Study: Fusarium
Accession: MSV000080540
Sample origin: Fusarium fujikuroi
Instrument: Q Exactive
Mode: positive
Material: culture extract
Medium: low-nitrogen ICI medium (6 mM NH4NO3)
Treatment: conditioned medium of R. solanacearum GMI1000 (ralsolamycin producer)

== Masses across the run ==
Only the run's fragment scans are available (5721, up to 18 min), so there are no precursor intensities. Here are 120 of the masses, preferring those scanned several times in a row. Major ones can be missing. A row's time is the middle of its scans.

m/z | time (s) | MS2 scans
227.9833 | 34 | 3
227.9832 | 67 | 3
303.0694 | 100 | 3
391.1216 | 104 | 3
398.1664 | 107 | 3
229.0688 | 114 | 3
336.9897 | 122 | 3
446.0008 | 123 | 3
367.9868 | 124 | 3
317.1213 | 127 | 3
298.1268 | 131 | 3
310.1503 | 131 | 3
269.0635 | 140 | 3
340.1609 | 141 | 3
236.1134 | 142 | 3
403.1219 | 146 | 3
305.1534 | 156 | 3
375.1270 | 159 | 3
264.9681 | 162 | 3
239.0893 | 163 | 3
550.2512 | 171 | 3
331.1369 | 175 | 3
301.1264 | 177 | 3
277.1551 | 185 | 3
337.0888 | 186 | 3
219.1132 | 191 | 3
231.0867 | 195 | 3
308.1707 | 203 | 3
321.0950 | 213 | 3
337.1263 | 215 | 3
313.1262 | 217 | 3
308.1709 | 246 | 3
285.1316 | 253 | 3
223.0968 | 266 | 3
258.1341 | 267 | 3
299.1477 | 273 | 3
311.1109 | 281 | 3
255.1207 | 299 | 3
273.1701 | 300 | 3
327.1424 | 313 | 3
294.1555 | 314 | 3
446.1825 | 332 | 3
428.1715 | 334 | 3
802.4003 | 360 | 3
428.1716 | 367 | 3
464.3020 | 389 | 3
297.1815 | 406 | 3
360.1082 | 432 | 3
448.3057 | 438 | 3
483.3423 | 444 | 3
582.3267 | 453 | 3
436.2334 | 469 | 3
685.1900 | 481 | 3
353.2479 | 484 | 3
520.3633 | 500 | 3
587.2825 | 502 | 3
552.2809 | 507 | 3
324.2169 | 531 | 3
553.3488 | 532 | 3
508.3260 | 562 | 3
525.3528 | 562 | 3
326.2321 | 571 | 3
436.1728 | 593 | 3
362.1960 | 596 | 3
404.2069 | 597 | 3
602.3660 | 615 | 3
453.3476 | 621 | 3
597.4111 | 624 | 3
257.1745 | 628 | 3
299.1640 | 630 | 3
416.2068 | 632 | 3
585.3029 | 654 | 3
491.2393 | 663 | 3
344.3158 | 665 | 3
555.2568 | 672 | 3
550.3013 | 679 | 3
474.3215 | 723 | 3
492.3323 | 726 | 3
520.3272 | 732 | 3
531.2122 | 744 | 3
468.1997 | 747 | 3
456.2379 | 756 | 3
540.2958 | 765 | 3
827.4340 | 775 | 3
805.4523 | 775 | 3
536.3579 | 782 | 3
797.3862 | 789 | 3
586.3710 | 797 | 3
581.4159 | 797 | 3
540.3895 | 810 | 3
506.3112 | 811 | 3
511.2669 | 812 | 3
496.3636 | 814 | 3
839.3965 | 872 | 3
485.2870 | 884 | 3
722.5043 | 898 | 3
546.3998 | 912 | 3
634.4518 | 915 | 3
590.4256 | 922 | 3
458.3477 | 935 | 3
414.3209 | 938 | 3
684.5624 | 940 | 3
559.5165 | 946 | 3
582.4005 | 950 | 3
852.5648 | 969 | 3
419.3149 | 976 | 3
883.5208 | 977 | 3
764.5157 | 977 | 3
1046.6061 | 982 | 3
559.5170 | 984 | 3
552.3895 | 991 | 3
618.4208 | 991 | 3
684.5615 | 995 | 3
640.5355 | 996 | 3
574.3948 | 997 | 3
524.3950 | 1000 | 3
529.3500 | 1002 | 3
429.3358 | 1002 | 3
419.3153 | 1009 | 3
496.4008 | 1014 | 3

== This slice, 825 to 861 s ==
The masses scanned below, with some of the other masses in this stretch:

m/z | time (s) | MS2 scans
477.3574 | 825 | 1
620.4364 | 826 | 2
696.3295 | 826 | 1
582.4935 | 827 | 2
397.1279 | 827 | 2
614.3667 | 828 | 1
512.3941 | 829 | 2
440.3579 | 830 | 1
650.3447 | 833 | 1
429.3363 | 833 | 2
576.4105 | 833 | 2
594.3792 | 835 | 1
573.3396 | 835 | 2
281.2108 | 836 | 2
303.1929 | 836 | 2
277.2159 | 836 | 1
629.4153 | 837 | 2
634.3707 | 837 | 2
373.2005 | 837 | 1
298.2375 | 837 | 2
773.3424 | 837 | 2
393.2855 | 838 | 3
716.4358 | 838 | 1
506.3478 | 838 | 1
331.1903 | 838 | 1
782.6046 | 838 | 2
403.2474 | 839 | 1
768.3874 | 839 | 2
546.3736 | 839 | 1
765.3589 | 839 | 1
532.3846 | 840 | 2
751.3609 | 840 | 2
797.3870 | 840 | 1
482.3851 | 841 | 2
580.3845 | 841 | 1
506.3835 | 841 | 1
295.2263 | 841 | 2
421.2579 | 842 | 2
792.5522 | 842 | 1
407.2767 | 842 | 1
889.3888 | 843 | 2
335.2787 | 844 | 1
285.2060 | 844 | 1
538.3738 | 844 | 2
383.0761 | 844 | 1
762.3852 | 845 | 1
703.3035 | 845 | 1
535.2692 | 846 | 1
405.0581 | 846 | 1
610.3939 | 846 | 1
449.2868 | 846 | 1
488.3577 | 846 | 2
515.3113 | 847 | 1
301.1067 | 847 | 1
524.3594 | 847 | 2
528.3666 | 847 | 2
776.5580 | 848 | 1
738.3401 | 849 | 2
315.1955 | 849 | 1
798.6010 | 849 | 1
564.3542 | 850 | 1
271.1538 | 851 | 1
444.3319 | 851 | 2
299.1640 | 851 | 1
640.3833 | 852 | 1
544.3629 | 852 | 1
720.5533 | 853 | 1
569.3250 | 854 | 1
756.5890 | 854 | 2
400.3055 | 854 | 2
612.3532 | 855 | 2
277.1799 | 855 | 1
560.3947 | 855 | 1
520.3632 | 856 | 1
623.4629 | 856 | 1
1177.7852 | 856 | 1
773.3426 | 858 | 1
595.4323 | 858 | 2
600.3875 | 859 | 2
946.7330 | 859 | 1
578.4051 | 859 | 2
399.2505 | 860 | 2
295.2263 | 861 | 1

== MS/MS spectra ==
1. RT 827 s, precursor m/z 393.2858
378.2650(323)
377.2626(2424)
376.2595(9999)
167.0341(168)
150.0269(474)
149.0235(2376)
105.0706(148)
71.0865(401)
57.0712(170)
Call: Best ion formula, uncertain: C21H37N4O3+.
Structure candidates for C21H33N3O3 [M+NH4]+, most likely first:
- CC(C)(C)C(=O)Nc1cc(NC(=O)C(C)(C)C)cc(NC(=O)C(C)(C)C)c1, p=0.25
- not listed, p=0.75
Peaks:
- m/z 376.2595 C21H34N3O3+ (loss of NH3)
- m/z 149.0235 C8H5O3+
- m/z 71.0865 C5H11+

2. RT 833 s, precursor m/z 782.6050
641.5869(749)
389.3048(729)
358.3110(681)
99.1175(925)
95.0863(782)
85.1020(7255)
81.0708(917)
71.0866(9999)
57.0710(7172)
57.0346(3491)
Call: Best ion formula, uncertain: C45H85NO7P+. Likely class: Glycerophospholipids.
Peaks:
- m/z 641.5869 C43H77O3+ (loss of C2H8NO4P)
- m/z 389.3048 C25H41O3+
- m/z 358.3110 C24H40NO+
- m/z 99.1175 C7H15+
- m/z 95.0863 C7H11+
- m/z 85.1020 C6H13+
- m/z 81.0708 C6H9+
- m/z 71.0866 C5H11+
- m/z 57.0710 C4H9+
- m/z 57.0346 C3H5O+

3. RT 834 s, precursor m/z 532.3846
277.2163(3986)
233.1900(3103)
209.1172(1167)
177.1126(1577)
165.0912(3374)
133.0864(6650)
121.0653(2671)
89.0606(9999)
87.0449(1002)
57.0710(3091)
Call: [M+NH4]+ of C28H50O8, probably CC(C)(C)CC(C)(C)c1ccc(OCCOCCOCCOCCOCCOCCOCCO)cc1. Likely class: Benzene and substituted derivatives.
Structure candidates for C28H50O8 [M+NH4]+, most likely first:
- CC(C)(C)CC(C)(C)c1ccc(OCCOCCOCCOCCOCCOCCOCCO)cc1, p=0.77
- not listed, p=0.23
Peaks:
- m/z 277.2163 C18H29O2+ (*CCOCCOc1ccc(C(C)(C)CC(C)(C)C)cc1)
- m/z 233.1900 C16H25O+ (*CCOc1ccc(C(C)(C)CC(C)(C)C)cc1)
- m/z 209.1172 C12H17O3+
- m/z 165.0912 C10H13O2+
- m/z 121.0653 C8H9O+
- m/z 87.0449 C4H7O2+
- m/z 57.0710 C4H9+ (*C(C)(C)C)

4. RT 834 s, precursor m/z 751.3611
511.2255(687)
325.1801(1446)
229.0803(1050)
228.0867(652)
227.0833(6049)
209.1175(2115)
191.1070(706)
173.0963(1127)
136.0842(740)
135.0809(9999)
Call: Small ions: 135.0809 C9H11O+. No formula scored well. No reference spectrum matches.

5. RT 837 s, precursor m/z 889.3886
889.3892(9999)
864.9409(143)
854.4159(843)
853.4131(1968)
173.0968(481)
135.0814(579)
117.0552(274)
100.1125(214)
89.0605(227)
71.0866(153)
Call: Neutral losses: HCl to 853.4131. Small ions: 135.0814 C9H11O+, 117.0552 C5H9O3+, 100.1125 C6H14N+, 89.0605 C4H9O2+. No formula scored well. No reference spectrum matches.

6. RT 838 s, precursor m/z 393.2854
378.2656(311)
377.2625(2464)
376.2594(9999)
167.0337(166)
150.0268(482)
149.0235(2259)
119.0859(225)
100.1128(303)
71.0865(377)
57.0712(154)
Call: Best ion formula, uncertain: C21H37N4O3+.
Structure candidates for C21H33N3O3 [M+NH4]+, most likely first:
- CC(C)(C)C(=O)Nc1cc(NC(=O)C(C)(C)C)cc(NC(=O)C(C)(C)C)c1, p=0.25
- not listed, p=0.75
Peaks:
- m/z 376.2594 C21H34N3O3+ (loss of NH3)
- m/z 149.0235 C8H5O3+

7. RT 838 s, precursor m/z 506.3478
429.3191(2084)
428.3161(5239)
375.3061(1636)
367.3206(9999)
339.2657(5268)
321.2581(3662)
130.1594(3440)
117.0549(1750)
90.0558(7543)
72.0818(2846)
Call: Ion C29H48NO6+, likely [M+H]+ of C29H47NO6; structure open. Likely class: Steroids and steroid derivatives.
Peaks:
- m/z 428.3161 C27H42NO3+ (loss of C2H6O3)
- m/z 375.3061 C28H39+
- m/z 367.3206 C23H43O3+ (loss of C6H5NO3)
- m/z 130.1594 C8H20N+
- m/z 117.0549 C5H9O3+
- m/z 90.0558 C3H8NO2+
- m/z 72.0818 C4H10N+

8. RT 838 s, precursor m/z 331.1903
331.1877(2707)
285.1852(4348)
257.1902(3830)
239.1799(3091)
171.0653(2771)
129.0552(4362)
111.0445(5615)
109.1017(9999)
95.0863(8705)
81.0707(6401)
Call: Ion formula C20H27O4+; adduct and structure open. This ion alone may not settle the call.
Peaks:
- m/z 331.1877 C20H27O4+ precursor
- m/z 285.1852 C19H25O2+ (loss of CH2O2)
- m/z 257.1902 C18H25O+ (loss of C2H2O3)
- m/z 239.1799 C18H23+ (loss of C2H4O4)
- m/z 171.0653 C8H11O4+ (loss of C12H16)
- m/z 129.0552 C6H9O3+
- m/z 111.0445 C6H7O2+
- m/z 109.1017 C8H13+
- m/z 95.0863 C7H11+
- m/z 81.0707 C6H9+

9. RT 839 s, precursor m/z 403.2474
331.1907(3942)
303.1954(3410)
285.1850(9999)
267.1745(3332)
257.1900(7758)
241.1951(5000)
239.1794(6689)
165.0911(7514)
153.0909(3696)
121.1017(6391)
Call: Ion formula C24H35O5+; adduct and structure open.
Peaks:
- m/z 331.1907 C20H27O4+ (loss of C4H8O)
- m/z 303.1954 C19H27O3+ (loss of C5H8O2)
- m/z 285.1850 C19H25O2+ (loss of C5H10O3)
- m/z 267.1745 C19H23O+ (loss of C5H12O4)
- m/z 257.1900 C18H25O+ (loss of C6H10O4)
- m/z 241.1951 C18H25+ (loss of C6H10O5)
- m/z 239.1794 C18H23+ (loss of C6H12O5)
- m/z 165.0911 C10H13O2+
- m/z 153.0909 C9H13O2+
- m/z 121.1017 C9H13+

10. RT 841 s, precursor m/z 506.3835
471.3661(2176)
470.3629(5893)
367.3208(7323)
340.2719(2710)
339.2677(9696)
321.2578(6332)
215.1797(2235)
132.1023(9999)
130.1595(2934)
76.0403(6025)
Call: Ion C30H52NO5+, likely [M+H]+ of C30H51NO5; structure open. Likely class: Steroids and steroid derivatives.
Peaks:
- m/z 470.3629 C30H48NO3+ (loss of 2 H2O)
- m/z 367.3208 C23H43O3+ (loss of C7H9NO2)
- m/z 215.1797 C16H23+
- m/z 132.1023 C6H14NO2+
- m/z 130.1595 C8H20N+
- m/z 76.0403 C2H6NO2+

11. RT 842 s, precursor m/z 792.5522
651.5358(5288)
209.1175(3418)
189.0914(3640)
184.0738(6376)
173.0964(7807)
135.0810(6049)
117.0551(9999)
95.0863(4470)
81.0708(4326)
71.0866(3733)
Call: Ion formula C45H79NO8P+; adduct and structure open. Likely class: Glycerophospholipids.
Peaks:
- m/z 651.5358 C43H71O4+ (loss of C2H8NO4P)
- m/z 209.1175 C12H17O3+
- m/z 189.0914 C12H13O2+
- m/z 184.0738 C5H15NO4P+
- m/z 173.0964 C12H13O+
- m/z 135.0810 C9H11O+
- m/z 117.0551 C5H9O3+
- m/z 95.0863 C7H11+
- m/z 81.0708 C6H9+
- m/z 71.0866 C5H11+

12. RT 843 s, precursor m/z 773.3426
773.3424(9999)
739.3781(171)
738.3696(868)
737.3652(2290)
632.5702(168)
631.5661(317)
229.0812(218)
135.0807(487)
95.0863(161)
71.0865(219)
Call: Small ions: 95.0863 C7H11+, 71.0865 C5H11+. No formula scored well. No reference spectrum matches.

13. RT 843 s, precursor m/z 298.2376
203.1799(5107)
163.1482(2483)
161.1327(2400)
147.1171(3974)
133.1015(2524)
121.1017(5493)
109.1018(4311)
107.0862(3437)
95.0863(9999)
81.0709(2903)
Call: Ion C17H32NO3+, likely [M+NH4]+ of C17H28O3; structure open.
Peaks:
- m/z 203.1799 C15H23+
- m/z 163.1482 C12H19+ (loss of C5H13NO3)
- m/z 161.1327 C12H17+
- m/z 147.1171 C11H15+
- m/z 133.1015 C10H13+
- m/z 121.1017 C9H13+ (loss of C8H19NO3)
- m/z 109.1018 C8H13+ (loss of C9H19NO3)
- m/z 107.0862 C8H11+ (loss of C9H21NO3)
- m/z 95.0863 C7H11+
- m/z 81.0709 C6H9+

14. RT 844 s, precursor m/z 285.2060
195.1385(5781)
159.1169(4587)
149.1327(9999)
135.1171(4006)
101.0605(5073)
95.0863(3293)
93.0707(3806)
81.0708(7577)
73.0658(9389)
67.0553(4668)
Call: Ion C16H29O4+, likely [M+H]+ of C16H28O4; structure open.
Structure candidates for C16H28O4 [M+H]+, most likely first:
- 1,6-dioxacyclooctadecane-7,18-dione, O=C1CCCCCCCCCCC(=O)OCCCCO1, p=0.07
- 3-methyl-1,5-dioxacycloheptadecane-6,17-dione, CC1COC(=O)CCCCCCCCCCC(=O)OC1, p=0.06
- not listed, p=0.87
Peaks:
- m/z 195.1385 C12H19O2+ (loss of C4H10O2)
- m/z 149.1327 C11H17+ (loss of C5H12O4)
- m/z 135.1171 C10H15+ (loss of C6H14O4)
- m/z 101.0605 C5H9O2+ (loss of C11H20O2)
- m/z 95.0863 C7H11+ (loss of C9H18O4)
- m/z 93.0707 C7H9+ (loss of C9H20O4)
- m/z 81.0708 C6H9+
- m/z 73.0658 C4H9O+
- m/z 67.0553 C5H7+

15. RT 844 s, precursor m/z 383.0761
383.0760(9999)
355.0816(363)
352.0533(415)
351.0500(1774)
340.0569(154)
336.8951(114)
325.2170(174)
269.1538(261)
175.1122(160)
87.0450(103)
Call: Best ion formula, uncertain: C20H15O8+.
Peaks:
- m/z 383.0760 C20H15O8+ precursor
- m/z 355.0816 C19H15O7+ (loss of CO)
- m/z 351.0500 C19H11O7+ (loss of CH4O)
- m/z 87.0450 C4H7O2+

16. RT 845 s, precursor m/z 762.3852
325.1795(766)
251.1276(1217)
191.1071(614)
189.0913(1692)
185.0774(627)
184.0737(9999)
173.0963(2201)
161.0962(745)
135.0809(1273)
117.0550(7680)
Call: Small ions: 135.0809 C9H11O+, 117.0550 C5H9O3+. No formula scored well. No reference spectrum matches.

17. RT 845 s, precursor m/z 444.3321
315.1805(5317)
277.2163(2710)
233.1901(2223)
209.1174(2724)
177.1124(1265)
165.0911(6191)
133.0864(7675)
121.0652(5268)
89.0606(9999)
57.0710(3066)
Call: [M+NH4]+ of C24H42O6, probably CC(C)(C)CC(C)(C)c1ccc(OCCOCCOCCOCCOCCO)cc1. Likely class: Benzene and substituted derivatives.
Structure candidates for C24H42O6 [M+NH4]+, most likely first:
- CC(C)(C)CC(C)(C)c1ccc(OCCOCCOCCOCCOCCO)cc1, p=0.75
- not listed, p=0.25
Peaks:
- m/z 315.1805 C16H27O6+ (*c1ccc(OCCOCCOCCOCCOCCO)cc1)
- m/z 233.1901 C16H25O+ (*CCOc1ccc(C(C)(C)CC(C)(C)C)cc1)
- m/z 209.1174 C12H17O3+
- m/z 165.0911 C10H13O2+
- m/z 121.0652 C8H9O+
- m/z 57.0710 C4H9+ (*C(C)(C)C)

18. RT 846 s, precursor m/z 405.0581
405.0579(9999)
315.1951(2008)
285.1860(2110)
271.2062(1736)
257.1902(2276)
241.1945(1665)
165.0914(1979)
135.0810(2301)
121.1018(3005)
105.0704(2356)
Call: Best ion formula, uncertain: C20H14NaO8+.

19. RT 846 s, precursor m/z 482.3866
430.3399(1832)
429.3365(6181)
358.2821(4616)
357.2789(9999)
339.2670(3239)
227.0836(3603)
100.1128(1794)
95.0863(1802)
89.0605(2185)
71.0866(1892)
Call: Ion formula C28H52NO5+; adduct and structure open.

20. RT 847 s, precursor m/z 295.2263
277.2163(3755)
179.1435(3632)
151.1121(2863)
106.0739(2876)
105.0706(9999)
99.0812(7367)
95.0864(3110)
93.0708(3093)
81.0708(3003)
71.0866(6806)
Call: Tentatively the lipid FA 18:3;O (C18H30O3, [M+H]+).
Peaks:
- m/z 277.2163 C18H29O2+ (loss of H2O)
- m/z 179.1435 C12H19O+ (loss of C6H12O2)
- m/z 151.1121 C10H15O+ (loss of C8H16O2)
- m/z 105.0706 C8H9+ (loss of C10H22O3)
- m/z 99.0812 C6H11O+ (loss of C12H20O2)
- m/z 95.0864 C7H11+
- m/z 93.0708 C7H9+
- m/z 81.0708 C6H9+
- m/z 71.0866 C5H11+

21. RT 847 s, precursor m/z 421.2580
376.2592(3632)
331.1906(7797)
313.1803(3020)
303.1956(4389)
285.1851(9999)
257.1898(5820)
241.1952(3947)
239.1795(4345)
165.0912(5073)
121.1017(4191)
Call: Ion formula C24H37O6+; adduct and structure open.
Peaks:
- m/z 331.1906 C20H27O4+ (loss of C4H10O2)
- m/z 303.1956 C19H27O3+ (loss of C5H10O3)
- m/z 285.1851 C19H25O2+ (loss of C5H12O4)
- m/z 257.1898 C18H25O+ (loss of C6H12O5)
- m/z 241.1952 C18H25+ (loss of C6H12O6)
- m/z 239.1795 C18H23+ (loss of C6H14O6)
- m/z 165.0912 C10H13O2+
- m/z 121.1017 C9H13+

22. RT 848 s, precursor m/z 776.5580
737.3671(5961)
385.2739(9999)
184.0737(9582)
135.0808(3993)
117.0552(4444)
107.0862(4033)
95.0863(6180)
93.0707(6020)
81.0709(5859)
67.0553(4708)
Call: Ion formula C45H79NO7P+; adduct and structure open. Likely class: Glycerophospholipids.
Peaks:
- m/z 184.0737 C5H15NO4P+
- m/z 135.0808 C9H11O+
- m/z 117.0552 C5H9O3+
- m/z 107.0862 C8H11+
- m/z 95.0863 C7H11+
- m/z 93.0707 C7H9+
- m/z 81.0709 C6H9+
- m/z 67.0553 C5H7+

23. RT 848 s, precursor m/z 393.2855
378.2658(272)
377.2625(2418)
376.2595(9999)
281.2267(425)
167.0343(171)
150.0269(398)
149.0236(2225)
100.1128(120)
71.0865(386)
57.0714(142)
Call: Best ion formula, uncertain: C21H37N4O3+.
Structure candidates for C21H33N3O3 [M+NH4]+, most likely first:
- CC(C)(C)C(=O)Nc1cc(NC(=O)C(C)(C)C)cc(NC(=O)C(C)(C)C)c1, p=0.25
- not listed, p=0.75
Peaks:
- m/z 376.2595 C21H34N3O3+ (loss of NH3)
- m/z 149.0236 C8H5O3+

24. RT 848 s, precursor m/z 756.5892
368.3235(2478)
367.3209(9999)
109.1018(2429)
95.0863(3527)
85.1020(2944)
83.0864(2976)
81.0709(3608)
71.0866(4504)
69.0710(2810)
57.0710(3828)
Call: Probably PE O-38:3, C43H82NO7P, as [M+H]+.
Peaks:
- m/z 367.3209 C23H43O3+
- m/z 109.1018 C8H13+
- m/z 95.0863 C7H11+
- m/z 85.1020 C6H13+
- m/z 83.0864 C6H11+
- m/z 81.0709 C6H9+
- m/z 71.0866 C5H11+
- m/z 69.0710 C5H9+

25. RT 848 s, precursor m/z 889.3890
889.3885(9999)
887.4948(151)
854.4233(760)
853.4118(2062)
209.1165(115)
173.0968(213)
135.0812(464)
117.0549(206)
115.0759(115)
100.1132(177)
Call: Small ions: 135.0812 C9H11O+, 117.0549 C5H9O3+, 115.0759 C6H11O2+. No formula scored well. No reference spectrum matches.

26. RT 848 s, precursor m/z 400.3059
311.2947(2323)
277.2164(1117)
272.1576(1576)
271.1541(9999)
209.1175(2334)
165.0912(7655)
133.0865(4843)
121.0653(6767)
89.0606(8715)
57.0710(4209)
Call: [M+NH4]+ of C22H38O5, probably Triton X-45(n=4), CC(C)(C)CC(C)(C)c1ccc(OCCOCCOCCOCCO)cc1. Likely class: Benzene and substituted derivatives.
Structure candidates for C22H38O5 [M+NH4]+, most likely first:
- Triton X-45(n=4), CC(C)(C)CC(C)(C)c1ccc(OCCOCCOCCOCCO)cc1, p=0.78
- not listed, p=0.22
Peaks:
- m/z 311.2947 C20H39O2+ (loss of C2H3NO3)
- m/z 271.1541 C14H23O5+ (*c1ccc(OCCOCCOCCOCCO)cc1)
- m/z 209.1175 C12H17O3+
- m/z 165.0912 C10H13O2+
- m/z 121.0653 C8H9O+
- m/z 57.0710 C4H9+ (*C(C)(C)C)

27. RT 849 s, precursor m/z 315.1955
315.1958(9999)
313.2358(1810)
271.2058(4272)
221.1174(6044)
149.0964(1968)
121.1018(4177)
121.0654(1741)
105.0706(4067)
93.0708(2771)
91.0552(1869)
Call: Ion formula C20H27O3+; adduct and structure open.
Peaks:
- m/z 315.1958 C20H27O3+ precursor
- m/z 271.2058 C19H27O+ (loss of CO2)
- m/z 221.1174 C13H17O3+ (loss of C7H10)
- m/z 149.0964 C10H13O+ (loss of C10H14O2)
- m/z 121.1018 C9H13+ (loss of C11H14O3)
- m/z 121.0654 C8H9O+ (loss of C12H18O2)
- m/z 105.0706 C8H9+
- m/z 93.0708 C7H9+
- m/z 91.0552 C7H7+

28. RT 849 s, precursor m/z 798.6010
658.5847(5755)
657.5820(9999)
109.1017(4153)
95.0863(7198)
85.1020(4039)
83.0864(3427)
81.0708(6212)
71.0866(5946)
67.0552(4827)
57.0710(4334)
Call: Ion formula C45H85NO8P+; adduct and structure open. Likely class: Glycerophospholipids.
Peaks:
- m/z 657.5820 C43H77O4+ (loss of C2H8NO4P)
- m/z 109.1017 C8H13+
- m/z 95.0863 C7H11+
- m/z 85.1020 C6H13+
- m/z 83.0864 C6H11+
- m/z 81.0708 C6H9+
- m/z 71.0866 C5H11+
- m/z 67.0552 C5H7+

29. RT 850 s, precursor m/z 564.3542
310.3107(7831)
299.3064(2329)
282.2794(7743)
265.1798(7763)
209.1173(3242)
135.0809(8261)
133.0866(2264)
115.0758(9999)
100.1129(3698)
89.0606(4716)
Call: Small ions: 135.0809 C9H11O+, 133.0866 C6H13O3+, 115.0758 C6H11O2+, 100.1129 C6H14N+, 89.0606 C4H9O2+. Often a marker: 133.0866 (polyethylene glycol unit), 89.0606 (polyethylene glycol unit); isomers are possible. No formula scored well. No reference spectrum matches.

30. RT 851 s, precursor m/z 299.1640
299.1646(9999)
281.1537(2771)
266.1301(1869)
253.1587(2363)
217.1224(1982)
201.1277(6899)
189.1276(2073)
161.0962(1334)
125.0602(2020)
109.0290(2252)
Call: Ion formula C19H23O3+; adduct and structure open.
Peaks:
- m/z 299.1646 C19H23O3+ precursor
- m/z 281.1537 C19H21O2+ (loss of H2O)
- m/z 266.1301 C18H18O2+•
- m/z 253.1587 C18H21O+ (loss of CH2O2)
- m/z 217.1224 C14H17O2+ (loss of C5H6O)
- m/z 201.1277 C14H17O+ (loss of C5H6O2)
- m/z 189.1276 C13H17O+ (loss of C6H6O2)
- m/z 161.0962 C11H13O+ (loss of C8H10O2)
- m/z 125.0602 C7H9O2+ (loss of C12H14O)
- m/z 109.0290 C6H5O2+ (loss of C13H18O)

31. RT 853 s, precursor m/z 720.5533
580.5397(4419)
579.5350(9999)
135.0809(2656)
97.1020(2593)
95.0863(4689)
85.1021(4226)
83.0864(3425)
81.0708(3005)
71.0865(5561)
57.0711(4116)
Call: Ion formula C39H79NO8P+; adduct and structure open. Likely class: Glycerophospholipids.
Peaks:
- m/z 579.5350 C37H71O4+ (loss of C2H8NO4P)
- m/z 135.0809 C9H11O+
- m/z 97.1020 C7H13+
- m/z 95.0863 C7H11+
- m/z 85.1021 C6H13+
- m/z 83.0864 C6H11+
- m/z 81.0708 C6H9+
- m/z 71.0865 C5H11+

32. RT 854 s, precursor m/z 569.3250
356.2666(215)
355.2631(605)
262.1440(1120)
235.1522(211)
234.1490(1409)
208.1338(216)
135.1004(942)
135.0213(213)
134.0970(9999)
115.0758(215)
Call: Best ion formula, uncertain: C32H45N2O7+. This ion alone may not settle the call.
Peaks:
- m/z 355.2631 C24H35O2+
- m/z 262.1440 C15H20NO3+
- m/z 234.1490 C14H20NO2+
- m/z 134.0970 C9H12N+

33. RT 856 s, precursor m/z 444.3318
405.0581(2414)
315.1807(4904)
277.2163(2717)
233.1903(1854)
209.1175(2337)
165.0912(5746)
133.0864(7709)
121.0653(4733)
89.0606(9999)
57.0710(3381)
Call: [M+NH4]+ of C24H42O6, probably CC(C)(C)CC(C)(C)c1ccc(OCCOCCOCCOCCOCCO)cc1. Likely class: Benzene and substituted derivatives.
Structure candidates for C24H42O6 [M+NH4]+, most likely first:
- CC(C)(C)CC(C)(C)c1ccc(OCCOCCOCCOCCOCCO)cc1, p=0.75
- not listed, p=0.25
Peaks:
- m/z 315.1807 C16H27O6+ (*c1ccc(OCCOCCOCCOCCOCCO)cc1)
- m/z 233.1903 C16H25O+ (*CCOc1ccc(C(C)(C)CC(C)(C)C)cc1)
- m/z 209.1175 C12H17O3+
- m/z 165.0912 C10H13O2+
- m/z 121.0653 C8H9O+
- m/z 57.0710 C4H9+ (*C(C)(C)C)

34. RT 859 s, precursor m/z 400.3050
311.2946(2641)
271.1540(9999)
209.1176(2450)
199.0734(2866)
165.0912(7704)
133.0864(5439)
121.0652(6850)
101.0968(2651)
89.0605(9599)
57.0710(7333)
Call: Ion formula C22H42NO5+; adduct and structure open. Likely class: Benzene and substituted derivatives.
Peaks:
- m/z 311.2946 C20H39O2+ (loss of C2H3NO3)
- m/z 271.1540 C14H23O5+ (loss of C8H19N)
- m/z 209.1176 C12H17O3+
- m/z 165.0912 C10H13O2+
- m/z 121.0652 C8H9O+
- m/z 101.0968 C6H13O+
- m/z 57.0710 C4H9+

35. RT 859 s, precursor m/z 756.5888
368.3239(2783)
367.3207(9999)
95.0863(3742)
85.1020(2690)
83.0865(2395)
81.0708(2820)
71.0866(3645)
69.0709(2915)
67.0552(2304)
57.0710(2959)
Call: Ion C43H83NO7P+, likely [M+H]+ of C43H82NO7P; structure open. Likely class: Glycerophospholipids.
Peaks:
- m/z 367.3207 C23H43O3+
- m/z 95.0863 C7H11+
- m/z 85.1020 C6H13+
- m/z 83.0865 C6H11+
- m/z 81.0708 C6H9+
- m/z 71.0866 C5H11+
- m/z 69.0709 C5H9+
- m/z 67.0552 C5H7+
- m/z 57.0710 C4H9+

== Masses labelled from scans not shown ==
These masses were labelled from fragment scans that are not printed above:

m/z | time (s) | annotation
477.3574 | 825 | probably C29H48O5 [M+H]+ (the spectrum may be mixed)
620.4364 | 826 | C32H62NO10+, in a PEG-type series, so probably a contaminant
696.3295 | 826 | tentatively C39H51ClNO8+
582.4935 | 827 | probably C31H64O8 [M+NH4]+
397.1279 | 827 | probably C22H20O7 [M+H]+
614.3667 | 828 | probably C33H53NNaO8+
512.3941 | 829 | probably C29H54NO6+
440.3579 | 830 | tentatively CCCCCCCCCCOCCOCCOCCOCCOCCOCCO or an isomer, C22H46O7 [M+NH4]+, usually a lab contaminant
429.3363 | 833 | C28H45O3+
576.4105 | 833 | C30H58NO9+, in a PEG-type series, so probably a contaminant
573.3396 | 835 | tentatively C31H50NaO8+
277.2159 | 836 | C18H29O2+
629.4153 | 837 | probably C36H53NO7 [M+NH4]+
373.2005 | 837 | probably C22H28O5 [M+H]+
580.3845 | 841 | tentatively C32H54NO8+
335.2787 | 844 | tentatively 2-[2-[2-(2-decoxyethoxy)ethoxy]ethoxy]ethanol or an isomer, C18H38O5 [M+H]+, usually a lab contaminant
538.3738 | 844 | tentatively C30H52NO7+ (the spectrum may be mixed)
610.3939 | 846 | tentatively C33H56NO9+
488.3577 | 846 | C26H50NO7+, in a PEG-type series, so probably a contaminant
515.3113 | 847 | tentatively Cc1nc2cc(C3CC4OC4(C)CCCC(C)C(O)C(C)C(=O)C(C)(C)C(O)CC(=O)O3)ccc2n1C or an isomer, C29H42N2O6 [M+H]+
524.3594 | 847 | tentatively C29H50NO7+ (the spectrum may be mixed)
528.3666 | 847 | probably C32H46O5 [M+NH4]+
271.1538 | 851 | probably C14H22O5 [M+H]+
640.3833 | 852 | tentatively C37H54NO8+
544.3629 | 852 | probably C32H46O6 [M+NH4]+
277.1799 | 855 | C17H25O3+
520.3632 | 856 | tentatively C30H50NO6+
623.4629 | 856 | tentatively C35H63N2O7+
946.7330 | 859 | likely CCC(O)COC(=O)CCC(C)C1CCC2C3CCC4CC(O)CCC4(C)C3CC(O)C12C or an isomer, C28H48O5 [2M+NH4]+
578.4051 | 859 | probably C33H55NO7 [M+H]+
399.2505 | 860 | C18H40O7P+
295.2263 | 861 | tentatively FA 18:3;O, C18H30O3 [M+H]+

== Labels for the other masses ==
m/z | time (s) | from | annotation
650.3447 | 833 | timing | probably [M+K]+ of the molecule that gives 629.4153 (C36H53NO7)
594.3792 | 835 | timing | probably [M+H-H2O]+ of the molecule that gives 629.4153 (C36H53NO7)
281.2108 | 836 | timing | probably [M+H]+ of the molecule that gives 298.2375 (C17H28O3)
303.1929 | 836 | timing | probably [M+Na]+ of the molecule that gives 298.2375 (C17H28O3)
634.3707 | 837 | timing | probably [M+Na]+ of the molecule that gives 629.4153 (C36H53NO7)
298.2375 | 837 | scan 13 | probably C17H28O3 [M+NH4]+
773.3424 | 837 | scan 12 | unknown
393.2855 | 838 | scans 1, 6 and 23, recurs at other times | tentatively C21H37N4O3+ (perhaps background, or a peak's tail)
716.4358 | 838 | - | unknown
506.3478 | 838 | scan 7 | probably C29H47NO6 [M+H]+
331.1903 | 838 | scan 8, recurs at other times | probably C20H27O4+ (perhaps background, or a peak's tail)
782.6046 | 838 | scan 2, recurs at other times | tentatively C45H85NO7P+ (perhaps background, or a peak's tail)
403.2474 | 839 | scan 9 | C24H35O5+
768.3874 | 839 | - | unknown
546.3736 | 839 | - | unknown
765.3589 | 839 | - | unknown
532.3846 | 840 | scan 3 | likely CC(C)(C)CC(C)(C)c1ccc(OCCOCCOCCOCCOCCOCCOCCO)cc1, C28H50O8 [M+NH4]+, usually a lab contaminant
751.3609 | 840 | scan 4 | unknown
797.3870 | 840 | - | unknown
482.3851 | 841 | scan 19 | probably C28H52NO5+
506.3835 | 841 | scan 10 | probably C30H51NO5 [M+H]+
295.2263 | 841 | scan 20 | tentatively FA 18:3;O, C18H30O3 [M+H]+
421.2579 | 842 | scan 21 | C24H37O6+
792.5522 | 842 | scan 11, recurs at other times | C45H79NO8P+ (perhaps background, or a peak's tail)
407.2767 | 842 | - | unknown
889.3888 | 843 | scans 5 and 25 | unknown
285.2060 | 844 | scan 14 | probably C16H28O4 [M+H]+
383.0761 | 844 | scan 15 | tentatively C20H15O8+
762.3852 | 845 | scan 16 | unknown
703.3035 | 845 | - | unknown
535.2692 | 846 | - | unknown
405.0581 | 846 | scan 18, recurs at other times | tentatively C20H14NaO8+ (perhaps background, or a peak's tail)
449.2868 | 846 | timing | probably [M+Na]+ of the molecule that gives 444.3319 (likely CC(C)(C)CC(C)(C)c1ccc(OCCOCCOCCOCCOCCO)cc1), usually a lab contaminant
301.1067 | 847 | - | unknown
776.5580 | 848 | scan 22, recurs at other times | C45H79NO7P+ (perhaps background, or a peak's tail)
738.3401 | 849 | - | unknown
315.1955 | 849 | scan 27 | C20H27O3+
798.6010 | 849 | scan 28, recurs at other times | C45H85NO8P+ (perhaps background, or a peak's tail)
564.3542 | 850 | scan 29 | unknown
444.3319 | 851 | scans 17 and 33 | likely CC(C)(C)CC(C)(C)c1ccc(OCCOCCOCCOCCOCCO)cc1, C24H42O6 [M+NH4]+, usually a lab contaminant
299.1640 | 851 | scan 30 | C19H23O3+
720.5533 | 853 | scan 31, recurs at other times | C39H79NO8P+ (perhaps background, or a peak's tail)
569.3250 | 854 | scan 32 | tentatively C32H45N2O7+
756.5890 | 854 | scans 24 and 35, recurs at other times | likely PE O-38:3, C43H82NO7P [M+H]+ (perhaps background, or a peak's tail)
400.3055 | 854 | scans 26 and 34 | likely Triton X-45(n=4), C22H38O5 [M+NH4]+, usually a lab contaminant
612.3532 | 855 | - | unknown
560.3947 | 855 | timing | probably [M+H-H2O]+ of the molecule that gives 578.4051 (C33H55NO7)
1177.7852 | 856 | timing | probably [2M+Na]+ of the molecule that gives 578.4051 (C33H55NO7)
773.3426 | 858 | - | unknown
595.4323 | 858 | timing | probably [M+NH4]+ of the molecule that gives 578.4051 (C33H55NO7)
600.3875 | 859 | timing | probably [M+Na]+ of the molecule that gives 578.4051 (C33H55NO7)

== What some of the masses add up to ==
- At 837 s, 4 masses probably come from one molecule, C36H53NO7: 629.4153 [M+NH4]+, 634.3707 [M+Na]+, 650.3447 [M+K]+ and 594.3792 [M+H-H2O]+.
- At 837 s, 3 masses probably come from one molecule, C17H28O3: 298.2375 [M+NH4]+, 281.2108 [M+H]+ and 303.1929 [M+Na]+.
- At 851 s, 2 masses probably come from one molecule, likely CC(C)(C)CC(C)(C)c1ccc(OCCOCCOCCOCCOCCO)cc1 (C24H42O6), usually a lab contaminant: 444.3319 [M+NH4]+ and 449.2868 [M+Na]+.
- At 859 s, 5 masses probably come from one molecule, C33H55NO7: 578.4051 [M+H]+, 600.3875 [M+Na]+, 595.4323 [M+NH4]+, 560.3947 [M+H-H2O]+ and 1177.7852 [2M+Na]+.